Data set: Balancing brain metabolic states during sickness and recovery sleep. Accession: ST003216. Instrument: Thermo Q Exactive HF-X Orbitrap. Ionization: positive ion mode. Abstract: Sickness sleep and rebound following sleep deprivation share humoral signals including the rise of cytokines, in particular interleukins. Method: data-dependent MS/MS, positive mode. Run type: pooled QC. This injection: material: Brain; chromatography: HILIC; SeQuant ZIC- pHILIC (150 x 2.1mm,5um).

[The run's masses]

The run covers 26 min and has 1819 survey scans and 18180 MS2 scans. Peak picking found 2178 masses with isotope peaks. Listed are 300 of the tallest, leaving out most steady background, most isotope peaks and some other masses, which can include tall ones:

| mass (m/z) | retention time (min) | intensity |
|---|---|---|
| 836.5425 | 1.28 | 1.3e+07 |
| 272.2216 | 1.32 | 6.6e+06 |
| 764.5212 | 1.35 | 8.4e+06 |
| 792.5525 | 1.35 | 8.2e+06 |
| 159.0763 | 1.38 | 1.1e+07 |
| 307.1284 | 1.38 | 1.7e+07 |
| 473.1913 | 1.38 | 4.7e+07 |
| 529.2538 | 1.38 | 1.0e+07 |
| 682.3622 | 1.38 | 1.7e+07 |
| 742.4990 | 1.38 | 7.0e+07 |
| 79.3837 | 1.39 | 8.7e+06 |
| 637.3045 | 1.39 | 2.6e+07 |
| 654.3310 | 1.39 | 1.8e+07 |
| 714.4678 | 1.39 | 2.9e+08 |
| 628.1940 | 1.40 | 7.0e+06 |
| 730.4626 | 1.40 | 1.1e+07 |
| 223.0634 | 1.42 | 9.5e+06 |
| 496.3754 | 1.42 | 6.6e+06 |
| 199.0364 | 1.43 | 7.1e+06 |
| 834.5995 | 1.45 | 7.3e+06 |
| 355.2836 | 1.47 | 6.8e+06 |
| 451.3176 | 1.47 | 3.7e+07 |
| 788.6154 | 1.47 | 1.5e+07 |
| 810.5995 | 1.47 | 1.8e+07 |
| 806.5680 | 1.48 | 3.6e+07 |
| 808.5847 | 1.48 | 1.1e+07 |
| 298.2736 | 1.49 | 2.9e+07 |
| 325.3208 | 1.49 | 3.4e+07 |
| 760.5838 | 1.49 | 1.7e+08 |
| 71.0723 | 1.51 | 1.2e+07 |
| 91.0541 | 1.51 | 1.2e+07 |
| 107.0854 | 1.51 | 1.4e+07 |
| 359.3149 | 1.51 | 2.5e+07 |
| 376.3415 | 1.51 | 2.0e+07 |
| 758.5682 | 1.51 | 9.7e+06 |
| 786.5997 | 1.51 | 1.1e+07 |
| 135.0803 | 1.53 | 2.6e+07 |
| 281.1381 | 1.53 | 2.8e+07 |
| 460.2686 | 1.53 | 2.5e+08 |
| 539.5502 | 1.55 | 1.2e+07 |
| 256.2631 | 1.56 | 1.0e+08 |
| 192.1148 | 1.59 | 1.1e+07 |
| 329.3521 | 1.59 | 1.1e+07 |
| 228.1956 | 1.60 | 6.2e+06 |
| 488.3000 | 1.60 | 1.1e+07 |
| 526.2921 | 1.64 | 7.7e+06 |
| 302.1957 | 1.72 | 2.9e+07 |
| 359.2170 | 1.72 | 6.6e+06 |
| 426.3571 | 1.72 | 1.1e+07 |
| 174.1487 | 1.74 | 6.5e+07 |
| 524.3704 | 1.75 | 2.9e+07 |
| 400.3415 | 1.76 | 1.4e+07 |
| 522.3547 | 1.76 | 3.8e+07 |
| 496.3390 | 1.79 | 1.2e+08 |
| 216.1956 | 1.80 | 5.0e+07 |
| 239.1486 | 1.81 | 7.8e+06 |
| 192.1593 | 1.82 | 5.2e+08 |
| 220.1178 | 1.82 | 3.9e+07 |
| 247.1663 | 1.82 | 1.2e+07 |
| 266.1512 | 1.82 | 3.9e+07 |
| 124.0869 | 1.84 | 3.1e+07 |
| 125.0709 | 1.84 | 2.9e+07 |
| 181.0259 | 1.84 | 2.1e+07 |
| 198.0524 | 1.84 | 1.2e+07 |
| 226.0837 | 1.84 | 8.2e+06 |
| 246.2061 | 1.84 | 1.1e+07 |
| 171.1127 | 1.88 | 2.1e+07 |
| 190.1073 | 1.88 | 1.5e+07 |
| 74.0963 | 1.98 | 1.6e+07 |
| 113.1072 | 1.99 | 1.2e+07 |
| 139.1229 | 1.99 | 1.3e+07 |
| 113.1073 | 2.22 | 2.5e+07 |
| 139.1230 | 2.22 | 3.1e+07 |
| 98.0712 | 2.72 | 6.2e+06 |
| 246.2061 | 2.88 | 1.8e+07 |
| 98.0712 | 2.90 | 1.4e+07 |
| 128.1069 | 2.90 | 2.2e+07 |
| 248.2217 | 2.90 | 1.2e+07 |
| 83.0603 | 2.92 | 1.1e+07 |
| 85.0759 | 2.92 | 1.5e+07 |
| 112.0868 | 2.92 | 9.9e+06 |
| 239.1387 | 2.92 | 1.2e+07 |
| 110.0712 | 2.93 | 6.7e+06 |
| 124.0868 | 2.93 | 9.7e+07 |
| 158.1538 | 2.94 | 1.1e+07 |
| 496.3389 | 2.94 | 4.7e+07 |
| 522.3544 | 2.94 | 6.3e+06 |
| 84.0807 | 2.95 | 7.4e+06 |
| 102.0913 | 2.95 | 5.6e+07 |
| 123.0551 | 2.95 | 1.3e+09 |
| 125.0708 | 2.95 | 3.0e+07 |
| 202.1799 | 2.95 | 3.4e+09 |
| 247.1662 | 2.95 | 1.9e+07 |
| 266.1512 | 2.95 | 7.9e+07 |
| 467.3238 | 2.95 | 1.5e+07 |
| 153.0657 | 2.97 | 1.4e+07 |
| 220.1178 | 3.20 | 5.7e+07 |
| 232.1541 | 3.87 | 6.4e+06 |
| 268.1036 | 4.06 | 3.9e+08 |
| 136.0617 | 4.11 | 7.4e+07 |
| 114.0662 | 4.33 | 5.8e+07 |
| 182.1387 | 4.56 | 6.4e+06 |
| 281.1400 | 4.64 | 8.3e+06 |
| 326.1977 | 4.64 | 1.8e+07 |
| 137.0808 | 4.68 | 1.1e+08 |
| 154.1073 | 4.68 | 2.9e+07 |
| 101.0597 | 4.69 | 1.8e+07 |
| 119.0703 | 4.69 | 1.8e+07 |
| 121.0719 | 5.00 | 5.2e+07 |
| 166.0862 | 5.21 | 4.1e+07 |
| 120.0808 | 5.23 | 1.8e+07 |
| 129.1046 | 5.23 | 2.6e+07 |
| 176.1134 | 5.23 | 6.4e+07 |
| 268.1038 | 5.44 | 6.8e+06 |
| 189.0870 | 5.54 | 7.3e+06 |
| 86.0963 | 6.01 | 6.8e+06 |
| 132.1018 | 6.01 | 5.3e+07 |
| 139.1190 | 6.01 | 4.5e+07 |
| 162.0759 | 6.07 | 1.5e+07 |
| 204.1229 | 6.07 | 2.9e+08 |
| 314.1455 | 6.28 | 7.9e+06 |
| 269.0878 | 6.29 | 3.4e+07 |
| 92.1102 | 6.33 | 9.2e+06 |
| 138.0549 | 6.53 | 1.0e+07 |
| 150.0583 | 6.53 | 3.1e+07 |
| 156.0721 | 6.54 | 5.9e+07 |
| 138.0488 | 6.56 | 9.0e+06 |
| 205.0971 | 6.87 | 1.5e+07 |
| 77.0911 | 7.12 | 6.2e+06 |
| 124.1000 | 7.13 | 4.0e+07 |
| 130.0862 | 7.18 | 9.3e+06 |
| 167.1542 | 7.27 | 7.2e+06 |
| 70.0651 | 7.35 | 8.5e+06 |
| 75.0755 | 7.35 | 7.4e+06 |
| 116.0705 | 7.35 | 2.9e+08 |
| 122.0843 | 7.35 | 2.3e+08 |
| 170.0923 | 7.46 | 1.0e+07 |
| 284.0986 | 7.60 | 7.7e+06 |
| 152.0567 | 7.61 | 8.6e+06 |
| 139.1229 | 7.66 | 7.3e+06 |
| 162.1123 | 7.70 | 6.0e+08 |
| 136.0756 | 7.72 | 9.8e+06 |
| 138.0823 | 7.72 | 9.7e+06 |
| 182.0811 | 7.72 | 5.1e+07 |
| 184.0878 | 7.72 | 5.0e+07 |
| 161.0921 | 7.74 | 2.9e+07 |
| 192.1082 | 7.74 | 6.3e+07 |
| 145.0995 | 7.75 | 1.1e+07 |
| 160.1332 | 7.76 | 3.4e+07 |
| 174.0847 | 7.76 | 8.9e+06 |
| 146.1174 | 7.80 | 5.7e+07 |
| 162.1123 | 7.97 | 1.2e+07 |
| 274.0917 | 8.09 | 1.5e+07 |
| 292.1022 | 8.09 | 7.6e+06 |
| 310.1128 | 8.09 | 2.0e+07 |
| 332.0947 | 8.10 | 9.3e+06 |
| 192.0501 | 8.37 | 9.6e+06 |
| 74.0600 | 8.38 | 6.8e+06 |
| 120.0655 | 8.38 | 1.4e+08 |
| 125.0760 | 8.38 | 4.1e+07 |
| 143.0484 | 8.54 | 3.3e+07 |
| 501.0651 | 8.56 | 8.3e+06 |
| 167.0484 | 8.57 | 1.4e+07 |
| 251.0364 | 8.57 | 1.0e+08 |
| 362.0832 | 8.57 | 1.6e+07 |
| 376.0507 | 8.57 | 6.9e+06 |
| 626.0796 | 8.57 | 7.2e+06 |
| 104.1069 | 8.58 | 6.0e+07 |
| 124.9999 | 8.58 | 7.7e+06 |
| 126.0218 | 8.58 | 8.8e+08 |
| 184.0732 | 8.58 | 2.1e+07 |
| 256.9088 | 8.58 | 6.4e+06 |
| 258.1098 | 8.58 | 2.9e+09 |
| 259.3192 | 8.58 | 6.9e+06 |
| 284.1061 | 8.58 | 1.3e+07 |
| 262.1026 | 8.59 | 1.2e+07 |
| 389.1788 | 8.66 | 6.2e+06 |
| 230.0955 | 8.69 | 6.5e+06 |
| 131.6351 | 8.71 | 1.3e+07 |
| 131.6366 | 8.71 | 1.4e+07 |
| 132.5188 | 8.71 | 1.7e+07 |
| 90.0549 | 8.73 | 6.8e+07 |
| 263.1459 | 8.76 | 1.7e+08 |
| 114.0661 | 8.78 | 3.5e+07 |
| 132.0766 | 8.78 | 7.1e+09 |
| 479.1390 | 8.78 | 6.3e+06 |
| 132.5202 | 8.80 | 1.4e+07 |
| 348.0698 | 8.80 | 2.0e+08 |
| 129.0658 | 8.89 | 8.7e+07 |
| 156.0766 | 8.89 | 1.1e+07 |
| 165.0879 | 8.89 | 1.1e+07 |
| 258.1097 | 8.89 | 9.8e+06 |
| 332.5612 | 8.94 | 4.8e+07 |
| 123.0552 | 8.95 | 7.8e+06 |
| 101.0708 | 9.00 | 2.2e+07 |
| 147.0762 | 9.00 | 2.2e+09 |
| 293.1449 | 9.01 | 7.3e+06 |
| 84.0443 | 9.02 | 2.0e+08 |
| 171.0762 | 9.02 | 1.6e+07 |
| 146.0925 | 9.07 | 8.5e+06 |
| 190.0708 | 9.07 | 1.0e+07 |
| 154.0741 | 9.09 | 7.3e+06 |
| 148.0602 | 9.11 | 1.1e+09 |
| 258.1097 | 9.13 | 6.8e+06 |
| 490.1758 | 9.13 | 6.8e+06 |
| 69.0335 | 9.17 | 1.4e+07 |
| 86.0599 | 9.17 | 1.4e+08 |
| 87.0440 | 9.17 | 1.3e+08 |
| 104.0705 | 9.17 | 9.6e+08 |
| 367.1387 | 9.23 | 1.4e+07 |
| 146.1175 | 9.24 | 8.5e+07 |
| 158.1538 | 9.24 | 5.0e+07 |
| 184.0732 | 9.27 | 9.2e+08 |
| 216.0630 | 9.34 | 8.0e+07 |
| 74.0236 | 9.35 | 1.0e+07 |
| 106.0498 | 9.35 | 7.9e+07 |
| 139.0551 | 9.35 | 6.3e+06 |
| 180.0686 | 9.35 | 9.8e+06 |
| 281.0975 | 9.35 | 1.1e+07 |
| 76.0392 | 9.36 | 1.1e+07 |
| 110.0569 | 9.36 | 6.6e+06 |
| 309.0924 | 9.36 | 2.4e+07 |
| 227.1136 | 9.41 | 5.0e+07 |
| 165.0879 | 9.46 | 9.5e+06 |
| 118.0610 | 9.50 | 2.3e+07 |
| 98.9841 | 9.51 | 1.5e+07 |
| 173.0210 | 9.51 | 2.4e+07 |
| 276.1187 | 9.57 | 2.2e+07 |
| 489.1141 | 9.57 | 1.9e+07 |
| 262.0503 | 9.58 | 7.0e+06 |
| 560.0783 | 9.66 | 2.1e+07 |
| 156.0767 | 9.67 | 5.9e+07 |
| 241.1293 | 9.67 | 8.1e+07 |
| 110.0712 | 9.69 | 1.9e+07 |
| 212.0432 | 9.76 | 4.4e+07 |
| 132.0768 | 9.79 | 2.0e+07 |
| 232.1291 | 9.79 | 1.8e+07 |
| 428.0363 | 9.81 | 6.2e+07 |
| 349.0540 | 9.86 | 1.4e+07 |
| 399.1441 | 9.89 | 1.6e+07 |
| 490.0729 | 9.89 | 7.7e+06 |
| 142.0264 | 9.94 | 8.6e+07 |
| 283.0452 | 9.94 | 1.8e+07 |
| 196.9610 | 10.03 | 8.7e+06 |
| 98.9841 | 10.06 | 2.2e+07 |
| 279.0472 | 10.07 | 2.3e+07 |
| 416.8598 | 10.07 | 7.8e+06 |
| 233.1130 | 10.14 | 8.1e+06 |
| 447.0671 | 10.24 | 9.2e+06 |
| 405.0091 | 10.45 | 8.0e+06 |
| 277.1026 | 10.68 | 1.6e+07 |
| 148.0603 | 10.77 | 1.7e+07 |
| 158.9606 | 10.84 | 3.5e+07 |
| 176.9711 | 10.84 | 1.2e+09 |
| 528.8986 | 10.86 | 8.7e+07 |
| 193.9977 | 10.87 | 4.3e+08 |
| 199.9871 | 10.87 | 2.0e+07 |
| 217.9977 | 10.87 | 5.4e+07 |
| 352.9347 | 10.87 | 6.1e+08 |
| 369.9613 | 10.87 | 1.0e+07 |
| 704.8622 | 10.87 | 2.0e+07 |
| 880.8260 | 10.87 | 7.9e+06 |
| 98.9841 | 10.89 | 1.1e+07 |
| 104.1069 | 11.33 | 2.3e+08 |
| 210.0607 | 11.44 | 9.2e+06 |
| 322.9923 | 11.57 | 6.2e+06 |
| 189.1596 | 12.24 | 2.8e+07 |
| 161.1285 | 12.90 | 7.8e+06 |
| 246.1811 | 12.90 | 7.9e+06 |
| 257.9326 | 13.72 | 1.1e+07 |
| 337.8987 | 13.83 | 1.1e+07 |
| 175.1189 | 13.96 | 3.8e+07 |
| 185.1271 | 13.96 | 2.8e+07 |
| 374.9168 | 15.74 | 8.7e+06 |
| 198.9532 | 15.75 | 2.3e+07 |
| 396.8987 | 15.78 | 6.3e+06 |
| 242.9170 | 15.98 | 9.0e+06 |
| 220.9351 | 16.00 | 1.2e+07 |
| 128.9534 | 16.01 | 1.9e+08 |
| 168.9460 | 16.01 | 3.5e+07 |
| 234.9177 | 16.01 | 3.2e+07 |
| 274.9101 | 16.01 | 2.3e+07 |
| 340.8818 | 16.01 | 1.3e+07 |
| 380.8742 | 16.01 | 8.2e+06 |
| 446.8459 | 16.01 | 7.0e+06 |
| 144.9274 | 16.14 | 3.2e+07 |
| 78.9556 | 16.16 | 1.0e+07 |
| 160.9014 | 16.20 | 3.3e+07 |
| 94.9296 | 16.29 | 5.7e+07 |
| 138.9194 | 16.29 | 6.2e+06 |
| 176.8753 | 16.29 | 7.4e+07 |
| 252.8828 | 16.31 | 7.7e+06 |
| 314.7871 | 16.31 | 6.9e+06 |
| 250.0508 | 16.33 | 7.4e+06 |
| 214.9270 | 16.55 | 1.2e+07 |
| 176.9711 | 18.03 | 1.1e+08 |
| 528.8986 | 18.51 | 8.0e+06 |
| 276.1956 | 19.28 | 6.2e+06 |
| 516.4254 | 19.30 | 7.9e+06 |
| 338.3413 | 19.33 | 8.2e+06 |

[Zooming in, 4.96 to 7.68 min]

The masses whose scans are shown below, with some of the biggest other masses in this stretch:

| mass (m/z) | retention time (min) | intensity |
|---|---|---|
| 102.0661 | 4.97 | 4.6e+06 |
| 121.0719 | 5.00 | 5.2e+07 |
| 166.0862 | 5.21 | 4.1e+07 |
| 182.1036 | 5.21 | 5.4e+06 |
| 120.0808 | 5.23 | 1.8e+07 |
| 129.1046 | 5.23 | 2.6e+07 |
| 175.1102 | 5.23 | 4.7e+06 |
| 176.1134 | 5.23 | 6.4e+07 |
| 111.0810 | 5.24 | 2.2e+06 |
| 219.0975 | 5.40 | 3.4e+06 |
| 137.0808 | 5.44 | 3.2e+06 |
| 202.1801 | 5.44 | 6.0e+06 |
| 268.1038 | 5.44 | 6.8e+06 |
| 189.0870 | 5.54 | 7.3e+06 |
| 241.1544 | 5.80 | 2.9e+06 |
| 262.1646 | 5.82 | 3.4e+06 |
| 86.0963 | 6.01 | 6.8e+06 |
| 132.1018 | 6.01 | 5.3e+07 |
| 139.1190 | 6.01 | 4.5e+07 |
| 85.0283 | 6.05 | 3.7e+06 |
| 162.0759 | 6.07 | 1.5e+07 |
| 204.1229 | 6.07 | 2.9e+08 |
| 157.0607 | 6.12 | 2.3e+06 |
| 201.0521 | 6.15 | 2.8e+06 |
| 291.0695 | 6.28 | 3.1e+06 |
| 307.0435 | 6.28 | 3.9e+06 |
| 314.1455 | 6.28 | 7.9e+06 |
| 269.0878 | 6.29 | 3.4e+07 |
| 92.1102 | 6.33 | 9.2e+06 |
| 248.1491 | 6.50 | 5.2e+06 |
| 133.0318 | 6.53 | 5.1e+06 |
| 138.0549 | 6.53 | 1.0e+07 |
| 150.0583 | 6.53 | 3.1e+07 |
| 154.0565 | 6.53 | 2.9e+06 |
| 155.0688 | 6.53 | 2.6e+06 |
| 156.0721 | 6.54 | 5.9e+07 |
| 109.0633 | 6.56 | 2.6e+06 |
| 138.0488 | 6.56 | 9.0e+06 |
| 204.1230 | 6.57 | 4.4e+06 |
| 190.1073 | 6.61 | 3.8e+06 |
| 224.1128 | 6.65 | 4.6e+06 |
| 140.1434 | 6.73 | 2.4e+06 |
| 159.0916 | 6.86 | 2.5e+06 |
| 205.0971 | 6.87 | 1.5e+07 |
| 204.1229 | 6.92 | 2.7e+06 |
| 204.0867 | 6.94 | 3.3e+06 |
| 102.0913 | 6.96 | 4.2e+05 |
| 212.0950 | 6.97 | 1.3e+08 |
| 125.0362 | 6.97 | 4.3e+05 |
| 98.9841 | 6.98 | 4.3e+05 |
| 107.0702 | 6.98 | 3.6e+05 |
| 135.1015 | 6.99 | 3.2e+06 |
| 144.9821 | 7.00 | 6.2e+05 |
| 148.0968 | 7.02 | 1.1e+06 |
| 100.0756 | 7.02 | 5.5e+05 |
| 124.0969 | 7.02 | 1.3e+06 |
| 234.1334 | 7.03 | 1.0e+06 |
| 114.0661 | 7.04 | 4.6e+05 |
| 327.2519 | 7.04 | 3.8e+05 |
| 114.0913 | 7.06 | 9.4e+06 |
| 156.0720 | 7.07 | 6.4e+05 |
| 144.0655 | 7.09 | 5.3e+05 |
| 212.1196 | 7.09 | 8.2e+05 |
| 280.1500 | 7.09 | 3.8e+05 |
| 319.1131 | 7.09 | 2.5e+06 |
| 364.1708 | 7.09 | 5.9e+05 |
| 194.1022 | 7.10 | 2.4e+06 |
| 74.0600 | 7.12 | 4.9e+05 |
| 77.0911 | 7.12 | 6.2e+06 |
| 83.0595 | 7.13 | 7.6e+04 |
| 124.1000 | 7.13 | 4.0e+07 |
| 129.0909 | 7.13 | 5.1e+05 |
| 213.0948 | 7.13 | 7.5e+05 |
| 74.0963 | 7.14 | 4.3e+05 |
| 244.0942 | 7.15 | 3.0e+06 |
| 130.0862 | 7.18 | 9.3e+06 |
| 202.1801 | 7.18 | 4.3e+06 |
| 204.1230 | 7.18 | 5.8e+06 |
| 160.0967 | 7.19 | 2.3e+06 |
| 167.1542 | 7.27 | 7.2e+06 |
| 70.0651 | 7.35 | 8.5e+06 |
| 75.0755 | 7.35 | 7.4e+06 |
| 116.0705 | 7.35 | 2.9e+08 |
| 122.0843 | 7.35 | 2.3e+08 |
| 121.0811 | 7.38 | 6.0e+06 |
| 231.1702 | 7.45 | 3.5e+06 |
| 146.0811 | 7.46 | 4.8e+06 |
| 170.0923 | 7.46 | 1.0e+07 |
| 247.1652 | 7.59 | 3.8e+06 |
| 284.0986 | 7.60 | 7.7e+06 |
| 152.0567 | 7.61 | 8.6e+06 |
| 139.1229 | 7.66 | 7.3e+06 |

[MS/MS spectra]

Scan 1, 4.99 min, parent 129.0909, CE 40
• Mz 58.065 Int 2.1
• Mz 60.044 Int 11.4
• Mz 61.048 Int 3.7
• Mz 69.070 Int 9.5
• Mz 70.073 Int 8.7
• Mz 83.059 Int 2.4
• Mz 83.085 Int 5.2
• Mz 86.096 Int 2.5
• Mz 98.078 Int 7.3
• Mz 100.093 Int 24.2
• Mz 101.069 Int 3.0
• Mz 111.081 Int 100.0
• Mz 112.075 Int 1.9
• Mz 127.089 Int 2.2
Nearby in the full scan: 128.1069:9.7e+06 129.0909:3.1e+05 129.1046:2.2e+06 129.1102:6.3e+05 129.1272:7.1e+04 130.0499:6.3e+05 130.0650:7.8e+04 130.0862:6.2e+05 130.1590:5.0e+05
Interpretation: Likely formula C7H12O2 ([M+H]+, ion C7H13O2+). Confidence 0.97.
Possible structures for C7H12O2 [M+H]+ (probability):
- 5-propyloxolan-2-one, CCCC1CCC(=O)O1: 20%
- 2,6-Heptanedione, CC(=O)CCCC(C)=O: 12%
- 4-Heptenoic acid, CCC=CCCC(=O)O: 10%
- Heptan-2,5-dione, CCC(=O)CCC(C)=O: 3%
- none of these: 55%
Annotated peaks:
- 111.081 C7H11O+
- 83.085 C6H11+
- 69.070 C5H9+

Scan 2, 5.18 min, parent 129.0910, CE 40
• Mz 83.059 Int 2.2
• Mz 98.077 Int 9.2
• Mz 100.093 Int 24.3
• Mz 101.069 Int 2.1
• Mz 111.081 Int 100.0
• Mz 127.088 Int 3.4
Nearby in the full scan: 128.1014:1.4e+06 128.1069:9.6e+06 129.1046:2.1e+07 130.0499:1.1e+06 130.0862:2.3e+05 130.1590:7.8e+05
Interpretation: Likely formula C7H12O2 ([M+H]+, ion C7H13O2+). Confidence 0.98.
Possible structures for C7H12O2 [M+H]+ (probability):
- 5-propyloxolan-2-one, CCCC1CCC(=O)O1: 12%
- 4-Heptenoic acid, CCC=CCCC(=O)O: 10%
- Cyclohexanecarboxylic acid, O=C(O)C1CCCCC1: 6%
- 2,6-Heptanedione, CC(=O)CCCC(C)=O: 6%
- none of these: 66%
Annotated peaks:
- 111.081 C7H11O+

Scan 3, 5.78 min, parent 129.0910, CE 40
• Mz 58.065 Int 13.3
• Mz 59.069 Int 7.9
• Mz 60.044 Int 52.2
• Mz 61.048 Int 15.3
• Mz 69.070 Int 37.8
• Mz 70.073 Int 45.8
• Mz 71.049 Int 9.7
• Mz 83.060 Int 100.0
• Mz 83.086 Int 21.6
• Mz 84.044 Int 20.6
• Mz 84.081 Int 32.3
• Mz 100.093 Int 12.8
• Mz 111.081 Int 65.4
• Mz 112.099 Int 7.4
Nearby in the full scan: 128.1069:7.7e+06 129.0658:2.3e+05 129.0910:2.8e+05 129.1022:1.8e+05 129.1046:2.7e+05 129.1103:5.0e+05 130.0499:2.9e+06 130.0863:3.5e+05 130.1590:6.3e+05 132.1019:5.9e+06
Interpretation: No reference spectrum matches. Formula: undetermined. Precursor loses H2O to 111.081, C2H4O2 to 69.070. Low-mass fragments fit 111.081 C7H11O+, 84.081 C5H10N+, 84.044 C4H6NO+, 83.086 C6H11+, 83.060 C4H7N2+, 71.049 C4H7O+, 69.070 C5H9+, 60.044 C2H6NO+, 58.065 C3H8N+. Possible markers: 84.081 (lysine or pipecolate immonium), 84.044 (glutamate or glutamine fragment). The spectrum may be mixed.

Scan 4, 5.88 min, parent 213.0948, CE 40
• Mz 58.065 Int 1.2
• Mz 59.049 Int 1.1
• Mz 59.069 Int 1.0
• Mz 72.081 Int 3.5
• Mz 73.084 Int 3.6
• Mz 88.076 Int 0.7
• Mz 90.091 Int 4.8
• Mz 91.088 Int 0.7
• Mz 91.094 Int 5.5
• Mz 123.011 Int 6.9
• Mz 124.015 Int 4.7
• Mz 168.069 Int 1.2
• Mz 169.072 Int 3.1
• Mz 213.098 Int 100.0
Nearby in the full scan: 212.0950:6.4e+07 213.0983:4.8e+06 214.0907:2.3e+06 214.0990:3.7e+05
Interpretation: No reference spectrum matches. Formula: undetermined. Low-mass fragments fit 90.091 C4H12NO+, 88.076 C4H10NO+, 59.049 C3H7O+, 58.065 C3H8N+. The spectrum may be mixed.

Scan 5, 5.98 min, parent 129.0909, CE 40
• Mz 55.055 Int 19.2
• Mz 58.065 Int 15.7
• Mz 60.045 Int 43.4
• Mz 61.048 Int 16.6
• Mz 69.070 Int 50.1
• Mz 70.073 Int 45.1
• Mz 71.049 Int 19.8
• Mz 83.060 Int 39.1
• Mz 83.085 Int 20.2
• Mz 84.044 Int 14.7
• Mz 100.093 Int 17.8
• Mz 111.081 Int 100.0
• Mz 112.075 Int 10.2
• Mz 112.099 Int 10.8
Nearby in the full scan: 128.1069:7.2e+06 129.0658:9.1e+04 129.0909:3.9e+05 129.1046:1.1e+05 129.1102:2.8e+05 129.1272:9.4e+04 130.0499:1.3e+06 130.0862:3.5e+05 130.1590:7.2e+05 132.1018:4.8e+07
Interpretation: Likely formula C7H12O2 ([M+H]+, ion C7H13O2+). The spectrum may be mixed.

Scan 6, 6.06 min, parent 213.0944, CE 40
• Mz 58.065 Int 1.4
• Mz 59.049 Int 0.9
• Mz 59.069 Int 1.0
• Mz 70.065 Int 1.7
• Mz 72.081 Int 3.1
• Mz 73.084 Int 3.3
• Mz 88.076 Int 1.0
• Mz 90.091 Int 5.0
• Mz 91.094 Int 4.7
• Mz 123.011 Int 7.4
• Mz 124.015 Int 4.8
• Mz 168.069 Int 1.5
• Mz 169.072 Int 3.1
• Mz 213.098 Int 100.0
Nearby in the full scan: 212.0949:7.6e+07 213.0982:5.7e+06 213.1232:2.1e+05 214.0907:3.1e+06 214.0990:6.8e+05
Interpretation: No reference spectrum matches. Formula: undetermined. Low-mass fragments fit 90.091 C4H12NO+, 88.076 C4H10NO+, 59.049 C3H7O+, 58.065 C3H8N+. The spectrum may be mixed.

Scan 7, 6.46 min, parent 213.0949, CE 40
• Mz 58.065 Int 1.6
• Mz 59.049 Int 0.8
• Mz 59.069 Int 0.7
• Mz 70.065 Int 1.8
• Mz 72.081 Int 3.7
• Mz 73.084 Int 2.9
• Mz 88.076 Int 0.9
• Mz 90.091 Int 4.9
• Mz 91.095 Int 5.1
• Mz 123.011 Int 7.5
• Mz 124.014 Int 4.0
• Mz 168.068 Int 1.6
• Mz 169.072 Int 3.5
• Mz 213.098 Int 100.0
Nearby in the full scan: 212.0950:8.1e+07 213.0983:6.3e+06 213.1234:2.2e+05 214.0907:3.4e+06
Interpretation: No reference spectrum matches. Formula: undetermined. Low-mass fragments fit 169.072 C6H9N4O2+, 90.091 C4H12NO+, 88.076 C4H10NO+, 59.049 C3H7O+, 58.065 C3H8N+. The spectrum may be mixed.

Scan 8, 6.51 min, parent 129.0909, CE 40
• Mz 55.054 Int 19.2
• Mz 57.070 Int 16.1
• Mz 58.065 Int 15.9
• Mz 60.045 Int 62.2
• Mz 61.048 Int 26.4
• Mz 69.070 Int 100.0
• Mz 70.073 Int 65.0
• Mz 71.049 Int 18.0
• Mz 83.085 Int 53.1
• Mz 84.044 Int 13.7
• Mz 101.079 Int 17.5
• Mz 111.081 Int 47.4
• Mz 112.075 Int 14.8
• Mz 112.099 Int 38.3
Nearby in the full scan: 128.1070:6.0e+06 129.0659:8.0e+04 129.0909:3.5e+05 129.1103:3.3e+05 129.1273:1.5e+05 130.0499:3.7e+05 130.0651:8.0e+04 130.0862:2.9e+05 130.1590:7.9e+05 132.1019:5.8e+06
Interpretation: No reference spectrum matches. Formula: undetermined. Precursor loses H2O to 111.081, CH2O2 to 83.085, C2H4O2 to 69.070. Low-mass fragments fit 111.081 C7H11O+, 84.044 C4H6NO+, 83.085 C6H11+, 71.049 C4H7O+, 69.070 C5H9+, 60.045 C2H6NO+, 58.065 C3H8N+, 57.070 C4H9+, 55.054 C4H7+. The spectrum may be mixed.

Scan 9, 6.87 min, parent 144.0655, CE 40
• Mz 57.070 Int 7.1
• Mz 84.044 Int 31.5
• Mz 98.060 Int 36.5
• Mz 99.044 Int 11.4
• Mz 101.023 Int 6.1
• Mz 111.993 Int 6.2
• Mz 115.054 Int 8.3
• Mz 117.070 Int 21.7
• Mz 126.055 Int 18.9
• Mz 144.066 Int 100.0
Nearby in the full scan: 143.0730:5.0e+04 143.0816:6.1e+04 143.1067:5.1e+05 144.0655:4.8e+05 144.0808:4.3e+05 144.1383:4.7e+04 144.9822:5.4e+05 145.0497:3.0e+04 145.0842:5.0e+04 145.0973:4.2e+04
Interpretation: Ion formula C6H10NO3+; adduct and structure open. Possibly formed in the source. Confidence 1.00.
Annotated peaks:
- 144.066 C6H10NO3+ (precursor)
- 126.055 C6H8NO2+
- 101.023 C4H5O3+
- 99.044 C5H7O2+
- 98.060 C5H8NO+
- 84.044 C4H6NO+
- 57.070 C4H9+

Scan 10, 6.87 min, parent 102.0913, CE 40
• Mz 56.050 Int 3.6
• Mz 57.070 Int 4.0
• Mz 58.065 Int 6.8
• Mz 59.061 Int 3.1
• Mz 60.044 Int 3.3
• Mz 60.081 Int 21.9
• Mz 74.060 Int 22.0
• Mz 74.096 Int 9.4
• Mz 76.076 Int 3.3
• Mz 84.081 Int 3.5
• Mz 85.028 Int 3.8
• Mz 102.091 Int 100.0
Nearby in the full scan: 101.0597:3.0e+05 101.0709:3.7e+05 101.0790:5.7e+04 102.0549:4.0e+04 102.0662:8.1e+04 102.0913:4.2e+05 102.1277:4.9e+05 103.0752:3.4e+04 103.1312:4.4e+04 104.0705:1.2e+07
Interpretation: Ion formula C5H12NO+; adduct and structure open. Confidence 1.00.
Annotated peaks:
- 102.091 C5H12NO+ (precursor)
- 84.081 C5H10N+
- 76.076 C3H10NO+
- 74.096 C4H12N+
- 74.060 C3H8NO+
- 60.081 C3H10N+
- 60.044 C2H6NO+
- 58.065 C3H8N+
- 57.070 C4H9+
- 56.050 C3H6N+

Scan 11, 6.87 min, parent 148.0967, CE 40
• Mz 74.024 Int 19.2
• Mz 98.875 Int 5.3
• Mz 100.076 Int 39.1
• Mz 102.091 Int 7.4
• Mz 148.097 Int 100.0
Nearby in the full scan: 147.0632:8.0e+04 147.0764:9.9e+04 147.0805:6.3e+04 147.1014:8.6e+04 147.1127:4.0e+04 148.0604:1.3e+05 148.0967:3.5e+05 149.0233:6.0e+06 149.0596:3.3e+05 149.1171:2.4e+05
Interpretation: Ion formula C6H14NO3+; adduct and structure open. Confidence 1.00.
Annotated peaks:
- 148.097 C6H14NO3+ (precursor)
- 102.091 C5H12NO+
- 100.076 C5H10NO+
- 74.024 C2H4NO2+

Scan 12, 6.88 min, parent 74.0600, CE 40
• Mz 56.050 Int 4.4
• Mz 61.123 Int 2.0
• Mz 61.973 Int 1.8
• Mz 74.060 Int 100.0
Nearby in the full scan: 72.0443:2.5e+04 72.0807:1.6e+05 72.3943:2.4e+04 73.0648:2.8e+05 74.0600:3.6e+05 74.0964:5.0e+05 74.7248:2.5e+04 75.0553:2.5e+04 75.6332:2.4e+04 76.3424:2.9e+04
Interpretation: Ion formula C3H8NO+; adduct and structure open. Possibly formed in the source. Confidence 0.96. The spectrum may be mixed.
Annotated peaks:
- 74.060 C3H8NO+ (precursor)
- 56.050 C3H6N+

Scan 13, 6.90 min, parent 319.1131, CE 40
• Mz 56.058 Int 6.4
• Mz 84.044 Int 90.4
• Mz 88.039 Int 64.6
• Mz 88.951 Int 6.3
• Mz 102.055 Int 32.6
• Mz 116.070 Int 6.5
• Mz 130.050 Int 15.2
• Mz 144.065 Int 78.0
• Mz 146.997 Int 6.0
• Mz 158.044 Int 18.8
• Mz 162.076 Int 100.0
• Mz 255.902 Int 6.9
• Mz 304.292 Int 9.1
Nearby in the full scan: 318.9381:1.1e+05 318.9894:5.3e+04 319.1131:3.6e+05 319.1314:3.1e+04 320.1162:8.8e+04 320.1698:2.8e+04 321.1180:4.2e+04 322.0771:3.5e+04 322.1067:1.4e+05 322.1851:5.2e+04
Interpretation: Likely formula C12H18N2O8 ([M+H]+, ion C12H19N2O8+). Confidence 0.99.
Possible structures for C12H18N2O8 [M+H]+ (probability):
- COC(=O)C(CCC(=O)O)NC(=O)C(CC(=O)O)NC(C)=O (in silico): 11%
- CC(=O)NC(CC(=O)O)C(=O)NC(CCC(=O)O)CC(=O)O: 3%
- none of these: 86%
Annotated peaks:
- 162.076 C6H12NO4+
- 158.044 C6H8NO4+
- 144.065 C6H10NO3+
- 130.050 C5H8NO3+
- 116.070 C5H10NO2+
- 102.055 C4H8NO2+
- 88.039 C3H6NO2+
- 84.044 C4H6NO+

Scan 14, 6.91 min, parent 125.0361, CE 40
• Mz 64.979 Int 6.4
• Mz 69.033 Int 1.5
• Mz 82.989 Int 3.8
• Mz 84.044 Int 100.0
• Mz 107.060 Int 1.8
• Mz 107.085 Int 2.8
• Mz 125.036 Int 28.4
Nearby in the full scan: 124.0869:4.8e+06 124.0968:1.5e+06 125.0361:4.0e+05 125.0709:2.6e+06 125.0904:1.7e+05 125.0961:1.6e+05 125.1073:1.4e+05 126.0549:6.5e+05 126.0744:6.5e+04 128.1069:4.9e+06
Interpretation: Best ion formula, uncertain: C3H10O3P+. The spectrum may be mixed.

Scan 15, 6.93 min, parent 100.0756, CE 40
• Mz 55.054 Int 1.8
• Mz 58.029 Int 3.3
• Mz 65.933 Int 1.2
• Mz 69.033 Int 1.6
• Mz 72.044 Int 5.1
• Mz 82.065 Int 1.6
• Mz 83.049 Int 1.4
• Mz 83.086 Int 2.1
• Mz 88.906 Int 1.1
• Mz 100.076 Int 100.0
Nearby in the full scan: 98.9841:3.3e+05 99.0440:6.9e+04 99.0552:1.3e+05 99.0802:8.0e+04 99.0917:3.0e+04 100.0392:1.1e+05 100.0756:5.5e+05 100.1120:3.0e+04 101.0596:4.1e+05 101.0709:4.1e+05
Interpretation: Likely formula C5H9NO ([M+H]+, ion C5H10NO+). Confidence 0.85.
Annotated peaks:
- 100.076 C5H10NO+ (precursor)
- 83.049 C5H7O+
- 82.065 C5H8N+
- 72.044 C3H6NO+
- 69.033 C4H5O+
- 58.029 C2H4NO+
- 55.054 C4H7+

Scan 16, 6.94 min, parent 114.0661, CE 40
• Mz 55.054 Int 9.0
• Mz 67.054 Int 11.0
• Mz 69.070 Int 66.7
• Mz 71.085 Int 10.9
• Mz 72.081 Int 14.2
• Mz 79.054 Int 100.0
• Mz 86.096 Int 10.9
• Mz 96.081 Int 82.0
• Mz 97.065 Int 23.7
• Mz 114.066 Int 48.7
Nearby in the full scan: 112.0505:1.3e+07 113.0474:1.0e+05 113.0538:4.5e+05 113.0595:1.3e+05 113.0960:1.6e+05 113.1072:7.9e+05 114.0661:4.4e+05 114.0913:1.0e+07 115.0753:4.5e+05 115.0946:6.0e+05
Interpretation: Best ion formula, uncertain: C4H8N3O+. The spectrum may be mixed.

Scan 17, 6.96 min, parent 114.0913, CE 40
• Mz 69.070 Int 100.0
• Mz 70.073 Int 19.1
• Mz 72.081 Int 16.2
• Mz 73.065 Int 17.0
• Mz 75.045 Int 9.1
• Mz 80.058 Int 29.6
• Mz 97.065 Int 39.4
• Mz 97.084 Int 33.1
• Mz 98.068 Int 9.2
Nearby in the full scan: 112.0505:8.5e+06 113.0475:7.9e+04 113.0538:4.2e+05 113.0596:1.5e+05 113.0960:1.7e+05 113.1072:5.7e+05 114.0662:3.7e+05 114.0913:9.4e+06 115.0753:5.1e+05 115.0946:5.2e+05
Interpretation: Likely formula C6H11NO ([M+H]+, ion C6H12NO+). Confidence 0.86.
Annotated peaks:
- 97.065 C6H9O+
- 73.065 C4H9O+
- 72.081 C4H10N+
- 69.070 C5H9+

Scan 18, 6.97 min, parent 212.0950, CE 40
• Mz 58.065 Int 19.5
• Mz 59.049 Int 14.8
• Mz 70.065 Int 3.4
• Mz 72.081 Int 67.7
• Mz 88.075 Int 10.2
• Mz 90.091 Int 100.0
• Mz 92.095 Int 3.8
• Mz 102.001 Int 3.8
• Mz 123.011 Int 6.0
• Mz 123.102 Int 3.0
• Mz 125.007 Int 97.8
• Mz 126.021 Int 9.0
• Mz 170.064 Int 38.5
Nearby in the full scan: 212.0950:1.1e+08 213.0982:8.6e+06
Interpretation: Likely formula C7H17NO4S ([M+H]+, ion C7H18NO4S+). Confidence 0.74. Likely class: Organic sulfonic acids and derivatives.
Possible structures for C7H17NO4S [M+H]+ (probability):
- C[N+](C)(CCO)CCCS(=O)(=O)[O-]: 34%
- CCN(CCO)CCCS(=O)(=O)O (in silico): 4%
- none of these: 62%
Annotated peaks:
- 126.021 C2H8NO3S+
- 123.011 C3H7O3S+
- 90.091 C4H12NO+
- 88.075 C4H10NO+
- 72.081 C4H10N+
- 59.049 C3H7O+
- 58.065 C3H8N+

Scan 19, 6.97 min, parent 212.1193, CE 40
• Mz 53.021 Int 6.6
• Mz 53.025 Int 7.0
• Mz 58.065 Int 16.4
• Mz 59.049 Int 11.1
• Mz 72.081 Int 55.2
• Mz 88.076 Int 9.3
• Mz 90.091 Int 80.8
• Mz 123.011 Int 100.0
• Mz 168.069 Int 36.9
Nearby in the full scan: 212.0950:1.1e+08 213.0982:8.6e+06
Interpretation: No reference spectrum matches. Formula: undetermined. Low-mass fragments fit 72.081 C4H10N+, 58.065 C3H8N+. The spectrum may be mixed.

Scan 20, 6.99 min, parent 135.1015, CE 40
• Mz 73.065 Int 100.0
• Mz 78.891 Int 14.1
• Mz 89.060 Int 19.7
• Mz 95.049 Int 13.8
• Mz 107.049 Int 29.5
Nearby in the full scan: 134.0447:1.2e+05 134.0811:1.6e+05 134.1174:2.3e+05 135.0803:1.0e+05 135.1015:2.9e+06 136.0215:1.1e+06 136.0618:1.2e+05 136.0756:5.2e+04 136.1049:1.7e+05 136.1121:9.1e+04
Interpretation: Likely formula C6H14O3 ([M+H]+, ion C6H15O3+). Confidence 0.85.
Possible structures for C6H14O3 [M+H]+ (probability):
- 2-(2-Ethoxyethoxy)ethanol, CCOCCOCCO: 49%
- none of these: 51%
Annotated peaks:
- 89.060 C4H9O2+
- 73.065 C4H9O+

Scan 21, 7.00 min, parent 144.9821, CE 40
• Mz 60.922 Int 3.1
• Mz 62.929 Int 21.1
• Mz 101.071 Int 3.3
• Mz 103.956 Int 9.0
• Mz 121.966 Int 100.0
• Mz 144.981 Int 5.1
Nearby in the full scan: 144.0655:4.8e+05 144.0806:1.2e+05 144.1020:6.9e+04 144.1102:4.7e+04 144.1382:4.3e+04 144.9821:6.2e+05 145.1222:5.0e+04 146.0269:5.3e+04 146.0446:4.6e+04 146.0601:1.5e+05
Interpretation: Likely inorganic or metal-containing ion. Confidence 0.80.

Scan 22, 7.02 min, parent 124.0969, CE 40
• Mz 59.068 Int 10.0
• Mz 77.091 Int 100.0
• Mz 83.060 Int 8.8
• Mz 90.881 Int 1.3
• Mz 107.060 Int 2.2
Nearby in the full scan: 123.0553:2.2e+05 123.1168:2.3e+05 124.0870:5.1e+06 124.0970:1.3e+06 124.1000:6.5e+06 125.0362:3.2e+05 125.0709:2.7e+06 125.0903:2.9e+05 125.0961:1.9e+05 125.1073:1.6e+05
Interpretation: Best ion formula, uncertain: C4H14NO3+. Another ion of the same compound would help confirm this. The spectrum may be mixed.

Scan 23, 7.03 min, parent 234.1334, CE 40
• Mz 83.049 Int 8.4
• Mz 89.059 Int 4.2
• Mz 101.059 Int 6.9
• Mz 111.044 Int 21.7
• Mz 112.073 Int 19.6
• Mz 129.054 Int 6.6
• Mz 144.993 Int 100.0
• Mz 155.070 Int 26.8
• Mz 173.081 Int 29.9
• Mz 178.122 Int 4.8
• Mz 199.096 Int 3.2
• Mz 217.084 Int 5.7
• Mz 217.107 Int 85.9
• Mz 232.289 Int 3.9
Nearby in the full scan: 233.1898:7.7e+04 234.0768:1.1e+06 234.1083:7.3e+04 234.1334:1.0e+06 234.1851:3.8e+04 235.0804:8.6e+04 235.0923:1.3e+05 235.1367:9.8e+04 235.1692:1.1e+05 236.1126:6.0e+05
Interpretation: Ion formula C10H20NO5+; adduct and structure open. Confidence 1.00. The spectrum may be mixed.
Annotated peaks:
- 217.107 C10H17O5+
- 173.081 C8H13O4+
- 155.070 C8H11O3+
- 129.054 C6H9O3+
- 111.044 C6H7O2+
- 101.059 C5H9O2+
- 89.059 C4H9O2+
- 83.049 C5H7O+

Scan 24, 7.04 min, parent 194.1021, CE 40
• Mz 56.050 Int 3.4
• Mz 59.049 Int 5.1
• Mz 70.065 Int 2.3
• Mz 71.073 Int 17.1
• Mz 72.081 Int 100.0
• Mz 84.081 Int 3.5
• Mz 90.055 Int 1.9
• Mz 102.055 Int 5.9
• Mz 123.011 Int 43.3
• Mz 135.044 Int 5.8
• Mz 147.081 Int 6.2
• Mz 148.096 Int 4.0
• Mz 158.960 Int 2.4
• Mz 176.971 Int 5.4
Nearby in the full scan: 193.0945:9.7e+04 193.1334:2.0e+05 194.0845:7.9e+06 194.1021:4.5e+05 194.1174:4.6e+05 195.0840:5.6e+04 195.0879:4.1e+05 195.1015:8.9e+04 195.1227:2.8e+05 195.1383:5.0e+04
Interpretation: Tentatively CC(NCC(O)C(O)CO)C(=O)O or a related isomer (C7H15NO5, [M+H]+). Confidence 0.59. Likely class: Carboxylic acids and derivatives. The spectrum may be mixed.
Possible structures for C7H15NO5 [M+H]+ (probability):
- CC(NCC(O)C(O)CO)C(=O)O: 44%
- CC(O)C(NC(C)C(O)O)C(=O)O: 10%
- none of these: 46%
Annotated peaks:
- 102.055 C4H8NO2+
- 72.081 C4H10N+
- 59.049 C3H7O+

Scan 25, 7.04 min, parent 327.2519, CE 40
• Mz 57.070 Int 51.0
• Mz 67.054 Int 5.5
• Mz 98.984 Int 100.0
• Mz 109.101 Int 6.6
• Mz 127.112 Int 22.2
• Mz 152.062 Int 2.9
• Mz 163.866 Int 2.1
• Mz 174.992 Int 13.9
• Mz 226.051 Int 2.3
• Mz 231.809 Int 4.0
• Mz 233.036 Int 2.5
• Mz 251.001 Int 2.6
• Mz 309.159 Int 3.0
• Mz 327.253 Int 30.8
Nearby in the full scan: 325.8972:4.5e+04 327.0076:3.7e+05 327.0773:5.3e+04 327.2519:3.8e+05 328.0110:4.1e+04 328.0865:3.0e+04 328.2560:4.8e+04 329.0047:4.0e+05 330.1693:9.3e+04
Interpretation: Ion formula C19H35O4+; adduct and structure open. Possibly formed in the source. Much of the strong signal is not assigned to this ion. The spectrum may be mixed.

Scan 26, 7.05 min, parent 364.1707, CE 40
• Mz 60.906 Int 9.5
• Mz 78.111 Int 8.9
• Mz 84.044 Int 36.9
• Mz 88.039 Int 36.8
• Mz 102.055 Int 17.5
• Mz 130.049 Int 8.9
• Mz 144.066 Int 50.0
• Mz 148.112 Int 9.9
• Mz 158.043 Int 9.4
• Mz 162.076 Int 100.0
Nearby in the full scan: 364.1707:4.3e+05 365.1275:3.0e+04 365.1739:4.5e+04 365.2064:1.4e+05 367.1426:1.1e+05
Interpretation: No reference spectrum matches. Candidate ion formulas, none certain: C14H26N3O8+, score 0.33. Low-mass fragments fit 148.112 C10H14N+, 144.066 C6H10NO3+, 102.055 C4H8NO2+, 88.039 C3H6NO2+, 84.044 C4H6NO+. Possible markers: 84.044 (glutamate or glutamine fragment).

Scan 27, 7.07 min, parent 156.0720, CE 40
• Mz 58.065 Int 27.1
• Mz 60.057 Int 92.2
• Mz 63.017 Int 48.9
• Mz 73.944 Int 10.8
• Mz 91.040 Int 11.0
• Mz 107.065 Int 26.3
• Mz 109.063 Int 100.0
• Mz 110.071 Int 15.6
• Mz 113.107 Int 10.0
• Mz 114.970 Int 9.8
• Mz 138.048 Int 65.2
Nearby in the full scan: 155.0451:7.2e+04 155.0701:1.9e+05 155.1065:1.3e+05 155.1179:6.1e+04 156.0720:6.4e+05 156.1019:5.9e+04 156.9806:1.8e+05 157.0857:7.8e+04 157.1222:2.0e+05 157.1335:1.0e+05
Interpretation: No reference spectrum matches. Formula: undetermined.

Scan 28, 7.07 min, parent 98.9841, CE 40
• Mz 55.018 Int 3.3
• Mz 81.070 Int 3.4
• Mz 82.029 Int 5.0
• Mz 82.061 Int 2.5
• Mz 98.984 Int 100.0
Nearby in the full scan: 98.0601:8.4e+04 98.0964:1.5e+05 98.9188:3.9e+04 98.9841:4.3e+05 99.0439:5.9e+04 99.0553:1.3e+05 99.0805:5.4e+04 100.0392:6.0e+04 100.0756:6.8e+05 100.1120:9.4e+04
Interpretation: Best ion formula, uncertain: H4O4P+. Possibly formed in the source.

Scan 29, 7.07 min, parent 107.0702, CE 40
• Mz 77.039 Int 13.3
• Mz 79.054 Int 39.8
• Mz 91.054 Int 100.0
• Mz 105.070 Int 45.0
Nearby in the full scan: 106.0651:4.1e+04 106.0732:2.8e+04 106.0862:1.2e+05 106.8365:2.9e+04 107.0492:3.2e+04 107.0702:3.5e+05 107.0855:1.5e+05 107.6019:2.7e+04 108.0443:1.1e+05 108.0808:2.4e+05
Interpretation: Likely formula C4H10O3 ([M+H]+, ion C4H11O3+). Much of the strong signal is not assigned to this ion.

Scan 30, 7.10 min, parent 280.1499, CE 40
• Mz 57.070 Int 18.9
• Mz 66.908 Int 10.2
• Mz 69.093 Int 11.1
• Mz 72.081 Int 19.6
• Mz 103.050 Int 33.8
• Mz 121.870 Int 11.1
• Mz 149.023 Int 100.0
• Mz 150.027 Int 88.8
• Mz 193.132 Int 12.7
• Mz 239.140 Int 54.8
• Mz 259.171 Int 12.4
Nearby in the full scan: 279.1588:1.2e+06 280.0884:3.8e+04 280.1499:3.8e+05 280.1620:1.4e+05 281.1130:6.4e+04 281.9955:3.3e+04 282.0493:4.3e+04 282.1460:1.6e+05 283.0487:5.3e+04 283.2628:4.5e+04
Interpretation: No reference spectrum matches. Formula: undetermined. Low-mass fragments fit 103.050 C3H7N2O2+, 72.081 C4H10N+, 57.070 C4H9+.

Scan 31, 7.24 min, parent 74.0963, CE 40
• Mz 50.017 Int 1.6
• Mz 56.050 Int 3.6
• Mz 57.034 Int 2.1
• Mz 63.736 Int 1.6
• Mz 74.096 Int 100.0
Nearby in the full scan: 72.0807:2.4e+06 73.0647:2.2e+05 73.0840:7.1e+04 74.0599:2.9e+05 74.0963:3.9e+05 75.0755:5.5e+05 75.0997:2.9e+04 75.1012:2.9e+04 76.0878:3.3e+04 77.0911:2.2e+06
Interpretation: Ion formula C4H12N+; adduct and structure open.

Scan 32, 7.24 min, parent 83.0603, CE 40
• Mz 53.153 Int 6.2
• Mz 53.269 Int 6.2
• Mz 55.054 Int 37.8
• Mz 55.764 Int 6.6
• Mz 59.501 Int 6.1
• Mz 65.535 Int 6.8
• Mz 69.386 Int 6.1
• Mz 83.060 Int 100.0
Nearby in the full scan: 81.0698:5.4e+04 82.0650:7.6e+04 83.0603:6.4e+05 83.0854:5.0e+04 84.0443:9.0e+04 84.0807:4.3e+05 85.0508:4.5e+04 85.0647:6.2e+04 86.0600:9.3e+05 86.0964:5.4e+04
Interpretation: Ion formula C4H7N2+; adduct and structure open. This scan alone may not settle the call.

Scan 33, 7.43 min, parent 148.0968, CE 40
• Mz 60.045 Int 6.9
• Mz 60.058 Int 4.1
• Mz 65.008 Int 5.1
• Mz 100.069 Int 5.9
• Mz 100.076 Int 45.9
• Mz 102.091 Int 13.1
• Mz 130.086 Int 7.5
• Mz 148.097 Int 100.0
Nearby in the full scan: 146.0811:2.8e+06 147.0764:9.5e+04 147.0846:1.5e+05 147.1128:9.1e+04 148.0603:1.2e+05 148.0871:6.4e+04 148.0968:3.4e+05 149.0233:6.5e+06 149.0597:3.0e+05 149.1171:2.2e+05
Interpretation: Ion formula C6H14NO3+; adduct and structure open. Confidence 0.99.
Annotated peaks:
- 148.097 C6H14NO3+ (precursor)
- 130.086 C6H12NO2+
- 102.091 C5H12NO+
- 100.076 C5H10NO+
- 60.045 C2H6NO+

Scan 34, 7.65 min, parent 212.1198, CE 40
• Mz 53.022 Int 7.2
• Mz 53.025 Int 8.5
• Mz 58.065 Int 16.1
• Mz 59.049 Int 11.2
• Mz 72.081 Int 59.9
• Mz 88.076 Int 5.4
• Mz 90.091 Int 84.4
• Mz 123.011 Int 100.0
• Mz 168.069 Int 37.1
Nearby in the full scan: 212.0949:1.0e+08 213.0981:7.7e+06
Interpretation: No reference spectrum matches. Formula: undetermined. Low-mass fragments fit 72.081 C4H10N+, 58.065 C3H8N+. The spectrum may be mixed.

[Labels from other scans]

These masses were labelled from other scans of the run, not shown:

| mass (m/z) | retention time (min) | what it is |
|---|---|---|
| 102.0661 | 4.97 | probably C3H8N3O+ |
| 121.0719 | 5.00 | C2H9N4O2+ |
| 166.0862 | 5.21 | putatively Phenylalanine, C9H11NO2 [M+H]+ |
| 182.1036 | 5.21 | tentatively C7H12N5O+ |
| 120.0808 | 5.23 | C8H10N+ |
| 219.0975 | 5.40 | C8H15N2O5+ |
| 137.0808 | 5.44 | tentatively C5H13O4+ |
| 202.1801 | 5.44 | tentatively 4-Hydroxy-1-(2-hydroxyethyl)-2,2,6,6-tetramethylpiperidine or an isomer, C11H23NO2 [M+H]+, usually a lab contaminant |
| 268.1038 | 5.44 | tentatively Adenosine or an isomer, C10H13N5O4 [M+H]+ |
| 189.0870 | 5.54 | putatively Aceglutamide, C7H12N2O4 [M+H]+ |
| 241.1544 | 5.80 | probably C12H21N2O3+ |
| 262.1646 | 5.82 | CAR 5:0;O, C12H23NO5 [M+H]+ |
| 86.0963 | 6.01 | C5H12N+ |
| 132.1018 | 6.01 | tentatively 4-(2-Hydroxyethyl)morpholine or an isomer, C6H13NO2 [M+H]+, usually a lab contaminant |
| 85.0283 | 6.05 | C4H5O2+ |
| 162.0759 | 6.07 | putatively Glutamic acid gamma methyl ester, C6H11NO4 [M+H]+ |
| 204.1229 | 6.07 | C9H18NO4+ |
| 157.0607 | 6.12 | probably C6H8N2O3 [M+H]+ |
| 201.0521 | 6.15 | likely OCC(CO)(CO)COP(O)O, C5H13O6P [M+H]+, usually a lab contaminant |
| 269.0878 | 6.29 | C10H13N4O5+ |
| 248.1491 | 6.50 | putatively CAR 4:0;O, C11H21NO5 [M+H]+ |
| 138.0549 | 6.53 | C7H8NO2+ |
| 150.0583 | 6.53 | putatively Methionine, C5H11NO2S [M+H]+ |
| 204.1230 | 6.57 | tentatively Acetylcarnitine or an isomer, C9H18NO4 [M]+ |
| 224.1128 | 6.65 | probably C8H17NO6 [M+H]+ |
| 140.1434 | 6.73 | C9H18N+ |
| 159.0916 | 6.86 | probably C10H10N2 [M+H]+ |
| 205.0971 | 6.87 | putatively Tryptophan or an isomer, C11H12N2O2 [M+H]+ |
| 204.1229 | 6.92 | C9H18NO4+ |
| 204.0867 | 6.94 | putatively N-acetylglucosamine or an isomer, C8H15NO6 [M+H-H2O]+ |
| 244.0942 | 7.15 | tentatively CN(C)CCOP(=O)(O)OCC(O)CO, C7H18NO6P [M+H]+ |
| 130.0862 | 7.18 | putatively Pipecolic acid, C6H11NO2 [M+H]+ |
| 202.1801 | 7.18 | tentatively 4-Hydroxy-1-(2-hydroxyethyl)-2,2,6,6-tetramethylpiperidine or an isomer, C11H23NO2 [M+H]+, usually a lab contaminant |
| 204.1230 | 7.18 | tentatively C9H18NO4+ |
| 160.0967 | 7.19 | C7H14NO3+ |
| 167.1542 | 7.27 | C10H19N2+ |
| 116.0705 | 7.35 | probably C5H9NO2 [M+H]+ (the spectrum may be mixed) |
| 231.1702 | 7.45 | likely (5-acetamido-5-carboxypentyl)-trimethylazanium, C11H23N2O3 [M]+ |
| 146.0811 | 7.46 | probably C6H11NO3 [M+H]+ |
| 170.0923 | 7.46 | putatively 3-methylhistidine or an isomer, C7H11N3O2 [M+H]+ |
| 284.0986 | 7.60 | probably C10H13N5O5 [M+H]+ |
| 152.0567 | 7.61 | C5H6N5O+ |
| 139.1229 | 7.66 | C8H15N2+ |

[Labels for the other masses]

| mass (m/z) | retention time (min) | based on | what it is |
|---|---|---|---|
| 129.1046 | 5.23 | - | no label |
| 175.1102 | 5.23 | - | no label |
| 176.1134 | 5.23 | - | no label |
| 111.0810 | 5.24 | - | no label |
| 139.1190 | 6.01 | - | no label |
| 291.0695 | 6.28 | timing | probably [M+Na]+ of the molecule that gives 269.0878 (C10H12N4O5) |
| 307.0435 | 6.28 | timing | probably [M+K]+ of the molecule that gives 269.0878 (C10H12N4O5) |
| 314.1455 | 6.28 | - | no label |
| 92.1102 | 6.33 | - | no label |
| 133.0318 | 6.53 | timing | probably [M+H-NH3]+ of the molecule that gives 150.0583 (putatively Methionine) |
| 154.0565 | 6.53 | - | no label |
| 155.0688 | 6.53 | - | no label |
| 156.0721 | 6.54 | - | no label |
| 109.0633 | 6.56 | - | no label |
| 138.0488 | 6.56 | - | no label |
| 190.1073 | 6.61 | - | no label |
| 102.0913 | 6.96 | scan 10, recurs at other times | C5H12NO+ (perhaps background, or a peak's tail) |
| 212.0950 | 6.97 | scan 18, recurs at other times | probably C7H17NO4S [M+H]+ (perhaps background, or a peak's tail) |
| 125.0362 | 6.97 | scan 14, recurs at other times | tentatively C3H10O3P+ (the spectrum may be mixed) (perhaps background, or a peak's tail) |
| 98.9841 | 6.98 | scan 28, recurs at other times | tentatively H4O4P+ (perhaps background, or a peak's tail) |
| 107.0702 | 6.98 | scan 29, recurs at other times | probably C4H10O3 [M+H]+ (the spectrum may be mixed) (perhaps background, or a peak's tail) |
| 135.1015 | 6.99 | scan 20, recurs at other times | probably C6H14O3 [M+H]+ (perhaps background, or a peak's tail) |
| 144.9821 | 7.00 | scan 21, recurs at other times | probably an inorganic or metal-containing ion (perhaps background, or a peak's tail) |
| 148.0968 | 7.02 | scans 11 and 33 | C6H14NO3+ |
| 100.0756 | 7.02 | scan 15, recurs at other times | probably C5H9NO [M+H]+ (perhaps background, or a peak's tail) |
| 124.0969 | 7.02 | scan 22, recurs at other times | tentatively C4H14NO3+ (the spectrum may be mixed) (perhaps background, or a peak's tail) |
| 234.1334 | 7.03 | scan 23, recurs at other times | C10H20NO5+ (the spectrum may be mixed) (perhaps background, or a peak's tail) |
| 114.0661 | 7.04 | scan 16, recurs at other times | tentatively C4H8N3O+ (the spectrum may be mixed) (perhaps background, or a peak's tail) |
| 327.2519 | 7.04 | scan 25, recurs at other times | probably C19H35O4+ (the spectrum may be mixed) (perhaps background, or a peak's tail) |
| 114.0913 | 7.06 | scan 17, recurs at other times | probably C6H11NO [M+H]+ (perhaps background, or a peak's tail) |
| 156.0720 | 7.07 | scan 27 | no label |
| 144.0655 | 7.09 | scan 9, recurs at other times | C6H10NO3+ (perhaps background, or a peak's tail) |
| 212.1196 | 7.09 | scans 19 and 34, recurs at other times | no label (perhaps background, or a peak's tail) |
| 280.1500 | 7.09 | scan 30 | no label |
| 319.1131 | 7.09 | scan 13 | probably C12H18N2O8 [M+H]+ |
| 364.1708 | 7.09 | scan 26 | no label |
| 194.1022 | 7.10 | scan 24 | tentatively CC(NCC(O)C(O)CO)C(=O)O or an isomer, C7H15NO5 [M+H]+ (the spectrum may be mixed) |
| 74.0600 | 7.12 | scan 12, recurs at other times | probably C3H8NO+ (the spectrum may be mixed) (perhaps background, or a peak's tail) |
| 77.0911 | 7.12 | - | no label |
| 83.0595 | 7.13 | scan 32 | probably C4H7N2+ |
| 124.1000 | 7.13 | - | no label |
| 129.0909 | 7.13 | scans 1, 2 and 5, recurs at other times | probably C7H12O2 [M+H]+ (perhaps background, or a peak's tail) |
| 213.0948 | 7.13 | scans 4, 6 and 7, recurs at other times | no label (perhaps background, or a peak's tail) |
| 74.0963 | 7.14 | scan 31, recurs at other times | probably C4H12N+ (perhaps background, or a peak's tail) |
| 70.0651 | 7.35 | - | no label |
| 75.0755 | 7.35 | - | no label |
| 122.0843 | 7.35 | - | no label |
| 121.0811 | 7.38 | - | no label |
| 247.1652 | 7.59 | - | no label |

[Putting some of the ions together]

- At 6.29 min, 3 masses probably come from one molecule, C10H12N4O5: 269.0878 [M+H]+, 291.0695 [M+Na]+ and 307.0435 [M+K]+.
- At 6.53 min, 2 masses probably come from one molecule, putatively Methionine (C5H11NO2S): 150.0583 [M+H]+ and 133.0318 [M+H-NH3]+.